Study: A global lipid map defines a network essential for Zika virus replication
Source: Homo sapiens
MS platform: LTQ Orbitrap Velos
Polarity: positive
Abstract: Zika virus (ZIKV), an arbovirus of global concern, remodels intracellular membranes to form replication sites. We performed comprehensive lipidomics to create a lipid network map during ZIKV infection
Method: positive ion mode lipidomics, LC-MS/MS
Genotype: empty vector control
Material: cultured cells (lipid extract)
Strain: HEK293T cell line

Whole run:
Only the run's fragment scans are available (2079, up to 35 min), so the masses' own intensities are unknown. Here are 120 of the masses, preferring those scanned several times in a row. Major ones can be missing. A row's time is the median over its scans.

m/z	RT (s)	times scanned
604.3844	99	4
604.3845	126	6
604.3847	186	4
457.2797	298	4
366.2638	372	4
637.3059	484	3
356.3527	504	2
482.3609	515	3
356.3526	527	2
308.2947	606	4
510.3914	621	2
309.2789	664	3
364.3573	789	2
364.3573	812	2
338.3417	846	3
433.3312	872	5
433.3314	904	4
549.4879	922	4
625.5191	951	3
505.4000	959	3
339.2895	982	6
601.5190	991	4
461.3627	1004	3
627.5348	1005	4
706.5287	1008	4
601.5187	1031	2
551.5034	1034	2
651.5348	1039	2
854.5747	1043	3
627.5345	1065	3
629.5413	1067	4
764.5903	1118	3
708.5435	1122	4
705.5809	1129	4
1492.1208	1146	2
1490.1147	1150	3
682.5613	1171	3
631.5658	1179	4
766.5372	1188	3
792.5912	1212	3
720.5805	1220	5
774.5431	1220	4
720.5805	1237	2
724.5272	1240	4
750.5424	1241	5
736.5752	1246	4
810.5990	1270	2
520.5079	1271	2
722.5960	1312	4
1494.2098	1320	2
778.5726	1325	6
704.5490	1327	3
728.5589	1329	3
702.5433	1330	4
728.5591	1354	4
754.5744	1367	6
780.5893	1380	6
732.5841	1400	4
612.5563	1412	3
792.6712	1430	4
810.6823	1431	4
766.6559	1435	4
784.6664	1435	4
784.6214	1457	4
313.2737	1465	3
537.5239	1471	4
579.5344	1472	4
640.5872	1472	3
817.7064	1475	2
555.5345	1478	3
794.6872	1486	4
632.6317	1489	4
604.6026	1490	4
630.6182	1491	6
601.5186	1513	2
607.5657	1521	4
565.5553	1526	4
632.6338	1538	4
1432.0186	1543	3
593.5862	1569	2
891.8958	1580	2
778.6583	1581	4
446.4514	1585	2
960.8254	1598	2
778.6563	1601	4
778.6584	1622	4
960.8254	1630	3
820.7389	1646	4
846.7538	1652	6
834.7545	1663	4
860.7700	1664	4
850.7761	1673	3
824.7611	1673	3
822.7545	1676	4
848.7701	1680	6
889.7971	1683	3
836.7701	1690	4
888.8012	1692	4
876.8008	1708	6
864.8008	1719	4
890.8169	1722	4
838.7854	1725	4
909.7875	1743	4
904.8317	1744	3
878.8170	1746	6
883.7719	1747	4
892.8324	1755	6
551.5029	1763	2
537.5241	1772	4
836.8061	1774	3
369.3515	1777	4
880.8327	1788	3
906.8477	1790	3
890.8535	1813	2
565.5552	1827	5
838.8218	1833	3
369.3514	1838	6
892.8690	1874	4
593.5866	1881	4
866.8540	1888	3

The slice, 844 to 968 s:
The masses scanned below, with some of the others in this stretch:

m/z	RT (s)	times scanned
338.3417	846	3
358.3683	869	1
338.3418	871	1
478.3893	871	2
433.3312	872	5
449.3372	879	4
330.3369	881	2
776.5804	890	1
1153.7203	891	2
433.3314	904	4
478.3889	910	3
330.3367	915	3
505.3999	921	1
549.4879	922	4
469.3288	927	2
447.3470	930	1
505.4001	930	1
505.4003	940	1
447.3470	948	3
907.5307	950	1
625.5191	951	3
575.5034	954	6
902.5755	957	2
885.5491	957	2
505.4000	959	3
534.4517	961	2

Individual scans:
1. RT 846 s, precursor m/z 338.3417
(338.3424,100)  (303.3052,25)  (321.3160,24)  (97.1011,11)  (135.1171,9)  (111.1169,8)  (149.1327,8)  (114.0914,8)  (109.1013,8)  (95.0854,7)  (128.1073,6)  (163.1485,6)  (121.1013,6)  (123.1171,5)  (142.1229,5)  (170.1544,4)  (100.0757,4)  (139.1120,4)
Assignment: Assigned product ions: 321.3160 C22H41O+, 303.3052 C22H39+, 149.1327 C11H17+, 135.1171 C10H15+, 111.1169 C8H15+, 97.1011 C7H13+. [M+H]+ of FA 22:1 amide, C22H43NO; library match, given at the level the spectrum supports. Class: fatty acid amide.

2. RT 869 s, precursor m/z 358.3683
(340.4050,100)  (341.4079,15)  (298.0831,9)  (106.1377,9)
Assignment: Ion formula probably C22H48NO2+.

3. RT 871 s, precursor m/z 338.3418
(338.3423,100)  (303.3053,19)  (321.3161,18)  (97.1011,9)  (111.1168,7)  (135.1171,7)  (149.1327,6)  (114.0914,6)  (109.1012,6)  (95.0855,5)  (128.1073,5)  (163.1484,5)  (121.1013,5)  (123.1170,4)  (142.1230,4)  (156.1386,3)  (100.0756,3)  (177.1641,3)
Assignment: Losses: H3N (ammonia) to 321.3161. FA 22:1 amide, C22H43NO, [M+H]+ (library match).

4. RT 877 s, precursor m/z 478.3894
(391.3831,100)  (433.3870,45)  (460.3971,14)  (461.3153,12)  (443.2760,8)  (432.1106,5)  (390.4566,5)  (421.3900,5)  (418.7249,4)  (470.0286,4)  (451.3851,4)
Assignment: Ion formula probably C29H52NO4+.

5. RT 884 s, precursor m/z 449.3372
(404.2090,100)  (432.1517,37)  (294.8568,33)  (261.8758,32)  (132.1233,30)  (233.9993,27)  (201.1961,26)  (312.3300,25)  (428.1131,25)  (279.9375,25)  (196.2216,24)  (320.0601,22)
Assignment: Ion formula probably C26H45N2O4+. This scan alone may not settle the call.

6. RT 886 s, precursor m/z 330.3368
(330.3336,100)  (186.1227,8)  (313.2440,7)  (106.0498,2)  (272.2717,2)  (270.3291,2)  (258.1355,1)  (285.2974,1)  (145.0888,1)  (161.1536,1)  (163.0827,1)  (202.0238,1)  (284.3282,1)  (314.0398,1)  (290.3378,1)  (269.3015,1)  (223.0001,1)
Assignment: Fragments with one fitting formula: 161.1536 C9H21O2+, 106.0498 C3H8NO3+.

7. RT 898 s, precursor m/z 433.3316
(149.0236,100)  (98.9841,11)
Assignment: C27H45O4+; most likely C27H44O4 as [M+H]+. No structure assigned. (p = 0.74).
Possible structures for C27H44O4 [M+H]+ (probability): 0.10 2-O-decyl 1-O-nonyl benzene-1,2-dicarboxylate, CCCCCCCCCCOC(=O)c1ccccc1C(=O)OCCCCCCCCC; 0.90 other

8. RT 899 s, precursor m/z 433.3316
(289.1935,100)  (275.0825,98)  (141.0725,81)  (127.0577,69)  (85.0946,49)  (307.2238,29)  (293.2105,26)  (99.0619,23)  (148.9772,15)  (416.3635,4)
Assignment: Ion formula probably C27H45O4+. This scan alone may not settle the call. Much of the strong signal is not assigned to this ion.

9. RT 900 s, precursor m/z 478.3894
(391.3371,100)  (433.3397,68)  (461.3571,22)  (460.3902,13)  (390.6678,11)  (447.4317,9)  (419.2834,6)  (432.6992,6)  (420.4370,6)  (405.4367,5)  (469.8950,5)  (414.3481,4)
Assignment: Ion formula probably C29H52NO4+. This scan alone may not settle the call.

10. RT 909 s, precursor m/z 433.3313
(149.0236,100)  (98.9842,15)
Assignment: Ion formula probably C27H45O4+. (p = 0.58).
Possible structures for C27H44O4 [M+H]+ (probability): 0.16 2-O-decyl 1-O-nonyl benzene-1,2-dicarboxylate, CCCCCCCCCCOC(=O)c1ccccc1C(=O)OCCCCCCCCC; 0.84 other

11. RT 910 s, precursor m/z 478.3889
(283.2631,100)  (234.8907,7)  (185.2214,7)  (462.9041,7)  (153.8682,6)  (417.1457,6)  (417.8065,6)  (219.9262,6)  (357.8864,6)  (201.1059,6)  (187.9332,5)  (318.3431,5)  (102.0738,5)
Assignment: The ion is C29H52NO4+. (p = 0.92).
Possible structures for C29H53NO5 [M+H-H2O]+ (probability): 0.34 Orlistat, CCCCCCCCCCCC(CC1OC(=O)C1CCCCCC)OC(=O)C(CC(C)C)NC=O; 0.66 other

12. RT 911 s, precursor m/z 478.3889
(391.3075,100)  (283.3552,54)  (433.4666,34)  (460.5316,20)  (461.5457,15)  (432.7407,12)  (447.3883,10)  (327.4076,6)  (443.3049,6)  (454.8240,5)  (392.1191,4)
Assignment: Ion formula probably C29H52NO4+.

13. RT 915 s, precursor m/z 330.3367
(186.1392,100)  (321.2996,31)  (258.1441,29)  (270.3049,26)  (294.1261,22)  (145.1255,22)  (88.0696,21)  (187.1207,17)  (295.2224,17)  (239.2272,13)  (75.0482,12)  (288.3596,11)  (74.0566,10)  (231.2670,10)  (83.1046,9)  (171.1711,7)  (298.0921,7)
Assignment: Ion formula probably C20H44NO2+.

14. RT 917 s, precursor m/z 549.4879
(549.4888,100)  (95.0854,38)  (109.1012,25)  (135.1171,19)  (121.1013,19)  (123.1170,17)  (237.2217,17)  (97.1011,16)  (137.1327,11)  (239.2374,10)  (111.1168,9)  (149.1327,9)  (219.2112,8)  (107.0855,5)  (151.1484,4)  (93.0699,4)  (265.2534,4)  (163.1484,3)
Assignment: Fragments: 109.1012 C8H13+, 95.0854 C7H11+. C35H65O4+; most likely C35H66O5 as [M+H-H2O]+. No structure assigned. (p = 0.92)

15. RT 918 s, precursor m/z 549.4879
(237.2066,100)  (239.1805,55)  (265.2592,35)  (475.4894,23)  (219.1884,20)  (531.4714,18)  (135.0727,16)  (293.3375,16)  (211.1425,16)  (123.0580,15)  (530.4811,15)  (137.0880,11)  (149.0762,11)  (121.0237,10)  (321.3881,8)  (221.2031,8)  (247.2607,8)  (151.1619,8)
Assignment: Mass differences fit C2H2O3 to 475.4894. Peaks explained: 475.4894 C33H63O+, 239.1805 C18H23+. Ion formula probably C35H65O4+. Much of the strong signal is not assigned to this ion.

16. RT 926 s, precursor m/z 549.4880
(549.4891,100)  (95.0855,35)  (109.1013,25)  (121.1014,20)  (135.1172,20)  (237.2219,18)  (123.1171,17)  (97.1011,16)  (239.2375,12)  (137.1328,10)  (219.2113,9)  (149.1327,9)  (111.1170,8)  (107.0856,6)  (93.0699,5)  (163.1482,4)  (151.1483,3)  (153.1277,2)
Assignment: Fragment formulas: 121.1014 C9H13+, 109.1013 C8H13+, 95.0855 C7H11+. C35H65O4+; most likely C35H66O5 as [M+H-H2O]+. No structure assigned. (p = 0.92)

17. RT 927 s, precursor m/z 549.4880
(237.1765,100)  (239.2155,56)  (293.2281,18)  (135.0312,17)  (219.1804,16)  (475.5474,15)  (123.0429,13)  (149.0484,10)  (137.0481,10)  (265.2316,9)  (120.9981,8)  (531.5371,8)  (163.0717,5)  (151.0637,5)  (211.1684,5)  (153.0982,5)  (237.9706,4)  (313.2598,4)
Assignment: The ion is C35H65O4+. This scan alone may not settle the call. Much of the strong signal is not assigned to this ion.

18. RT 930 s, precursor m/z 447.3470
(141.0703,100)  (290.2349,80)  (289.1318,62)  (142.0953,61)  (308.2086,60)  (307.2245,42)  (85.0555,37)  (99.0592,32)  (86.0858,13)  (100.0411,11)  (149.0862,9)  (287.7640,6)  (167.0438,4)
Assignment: Ion formula probably C28H47O4+. This scan alone may not settle the call. Much of the strong signal is not assigned to this ion.

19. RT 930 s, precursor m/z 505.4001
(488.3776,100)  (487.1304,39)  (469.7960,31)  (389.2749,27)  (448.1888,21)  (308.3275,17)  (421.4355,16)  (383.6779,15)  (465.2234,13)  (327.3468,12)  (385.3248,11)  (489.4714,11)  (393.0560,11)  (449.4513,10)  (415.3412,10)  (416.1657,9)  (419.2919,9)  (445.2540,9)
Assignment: Ion formula probably C30H53N2O4+. This scan alone may not settle the call. Much of the strong signal is not assigned to this ion.

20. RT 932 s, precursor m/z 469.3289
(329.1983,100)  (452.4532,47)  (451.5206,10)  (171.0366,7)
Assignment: Ion formula probably C28H46NaO4+. Another ion of the same compound would help confirm this.

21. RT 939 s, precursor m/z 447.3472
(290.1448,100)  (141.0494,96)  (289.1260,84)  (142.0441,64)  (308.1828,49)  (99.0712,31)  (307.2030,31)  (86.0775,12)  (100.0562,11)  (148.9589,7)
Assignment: Ion formula probably C28H47O4+. This scan alone may not settle the call. Much of the strong signal is not assigned to this ion.

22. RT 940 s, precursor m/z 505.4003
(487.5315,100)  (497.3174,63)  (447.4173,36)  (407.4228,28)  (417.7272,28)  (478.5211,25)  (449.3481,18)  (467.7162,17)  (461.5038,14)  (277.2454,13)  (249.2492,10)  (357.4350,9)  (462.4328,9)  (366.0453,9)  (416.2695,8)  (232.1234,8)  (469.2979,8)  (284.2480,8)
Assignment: Ion formula probably C30H53N2O4+. This scan alone may not settle the call. Much of the strong signal is not assigned to this ion.

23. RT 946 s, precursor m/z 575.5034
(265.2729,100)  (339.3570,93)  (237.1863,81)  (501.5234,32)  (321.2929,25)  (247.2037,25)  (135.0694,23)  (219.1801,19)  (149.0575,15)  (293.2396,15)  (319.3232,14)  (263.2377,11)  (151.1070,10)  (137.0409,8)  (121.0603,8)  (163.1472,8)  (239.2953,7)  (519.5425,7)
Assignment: Ion formula probably C37H67O4+. Much of the strong signal is not assigned to this ion.

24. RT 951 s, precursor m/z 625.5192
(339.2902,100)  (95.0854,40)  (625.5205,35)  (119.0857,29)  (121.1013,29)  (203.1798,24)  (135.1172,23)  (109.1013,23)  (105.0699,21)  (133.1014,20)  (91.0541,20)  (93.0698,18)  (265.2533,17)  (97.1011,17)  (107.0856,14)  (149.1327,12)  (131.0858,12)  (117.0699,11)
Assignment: Fragment formulas: 339.2902 C21H39O3+, 119.0857 C9H11+, 95.0854 C7H11+. The ion is C41H69O4+. (p = 0.98) Likely class: Glycerolipids.

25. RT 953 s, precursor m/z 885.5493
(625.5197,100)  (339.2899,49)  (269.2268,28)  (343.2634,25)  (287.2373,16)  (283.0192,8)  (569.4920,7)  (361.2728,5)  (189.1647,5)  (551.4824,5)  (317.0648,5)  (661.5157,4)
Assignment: Assigned ions: 343.2634 C23H35O2+, 339.2899 C21H39O3+, 287.2373 C20H31O+, 269.2268 C20H29+. C47H82O13P+; most likely C47H81O13P as [M+H]+. No structure assigned. (p = 0.98) Likely class: Glycerophospholipids.

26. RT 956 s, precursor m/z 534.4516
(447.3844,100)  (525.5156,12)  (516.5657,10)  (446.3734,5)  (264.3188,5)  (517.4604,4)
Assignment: Ion formula probably C33H60NO4+. (p = 0.55)

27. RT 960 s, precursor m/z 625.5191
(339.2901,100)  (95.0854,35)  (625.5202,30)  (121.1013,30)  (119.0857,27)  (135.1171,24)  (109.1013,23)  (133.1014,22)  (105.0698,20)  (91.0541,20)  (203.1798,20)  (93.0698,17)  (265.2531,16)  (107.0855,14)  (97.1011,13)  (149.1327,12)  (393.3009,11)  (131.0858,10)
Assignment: The ion is C41H69O4+. (p = 0.98) Likely class: Glycerolipids.

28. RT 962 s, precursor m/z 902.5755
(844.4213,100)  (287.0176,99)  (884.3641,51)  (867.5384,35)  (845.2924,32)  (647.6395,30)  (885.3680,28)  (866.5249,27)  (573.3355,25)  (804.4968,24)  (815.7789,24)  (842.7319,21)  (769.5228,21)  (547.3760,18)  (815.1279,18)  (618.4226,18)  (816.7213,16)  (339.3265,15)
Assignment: Mass differences fit H2O + NH3 to 867.5384. Ion formula probably C47H85NO13P+. Another ion of the same compound would help confirm this.

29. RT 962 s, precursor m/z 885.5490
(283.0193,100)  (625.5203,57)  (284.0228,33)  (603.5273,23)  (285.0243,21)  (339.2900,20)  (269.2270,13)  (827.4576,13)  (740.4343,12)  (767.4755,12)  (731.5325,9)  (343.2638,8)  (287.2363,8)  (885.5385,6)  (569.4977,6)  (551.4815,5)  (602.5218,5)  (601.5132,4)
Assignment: Peaks explained: 767.4755 C45H67O10+, 625.5203 C41H69O4+, 343.2638 C23H35O2+, 339.2900 C21H39O3+, 287.2363 C20H31O+, 269.2270 C20H29+. Ion formula probably C47H82O13P+.

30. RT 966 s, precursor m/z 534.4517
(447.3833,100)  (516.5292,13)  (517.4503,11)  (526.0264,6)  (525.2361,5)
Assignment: Ion formula probably C33H60NO4+. (p = 0.57)

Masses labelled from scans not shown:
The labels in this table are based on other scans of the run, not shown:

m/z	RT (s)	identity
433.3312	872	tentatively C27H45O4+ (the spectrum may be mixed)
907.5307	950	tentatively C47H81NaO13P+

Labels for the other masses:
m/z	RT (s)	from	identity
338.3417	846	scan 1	putatively FA 22:1 amide, C22H43NO [M+H]+, usually a lab contaminant
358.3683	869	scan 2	tentatively C22H48NO2+
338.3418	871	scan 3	putatively FA 22:1 amide, C22H43NO [M+H]+, usually a lab contaminant
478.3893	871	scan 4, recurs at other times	tentatively C29H52NO4+ (perhaps background, or a peak's tail)
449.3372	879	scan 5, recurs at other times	tentatively C26H45N2O4+ (perhaps background, or a peak's tail)
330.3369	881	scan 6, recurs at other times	no label (perhaps background, or a peak's tail)
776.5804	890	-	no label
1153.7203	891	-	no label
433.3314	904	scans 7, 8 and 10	probably C27H44O4 [M+H]+
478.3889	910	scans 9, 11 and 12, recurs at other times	tentatively C29H52NO4+ (perhaps background, or a peak's tail)
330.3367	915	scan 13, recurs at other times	tentatively C20H44NO2+ (perhaps background, or a peak's tail)
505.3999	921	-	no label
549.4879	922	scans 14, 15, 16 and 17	probably C35H66O5 [M+H-H2O]+
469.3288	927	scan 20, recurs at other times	tentatively C28H46NaO4+ (perhaps background, or a peak's tail)
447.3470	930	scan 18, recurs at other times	tentatively C28H47O4+ (the spectrum may be mixed) (perhaps background, or a peak's tail)
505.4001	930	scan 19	tentatively C30H53N2O4+ (the spectrum may be mixed)
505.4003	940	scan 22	tentatively C30H53N2O4+ (the spectrum may be mixed)
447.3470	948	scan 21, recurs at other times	tentatively C28H47O4+ (the spectrum may be mixed) (perhaps background, or a peak's tail)
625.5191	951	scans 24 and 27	C41H69O4+
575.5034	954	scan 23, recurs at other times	tentatively C37H67O4+ (the spectrum may be mixed) (perhaps background, or a peak's tail)
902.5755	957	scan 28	tentatively C47H85NO13P+
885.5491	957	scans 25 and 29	probably C47H81O13P [M+H]+
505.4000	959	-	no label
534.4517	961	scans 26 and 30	tentatively C33H60NO4+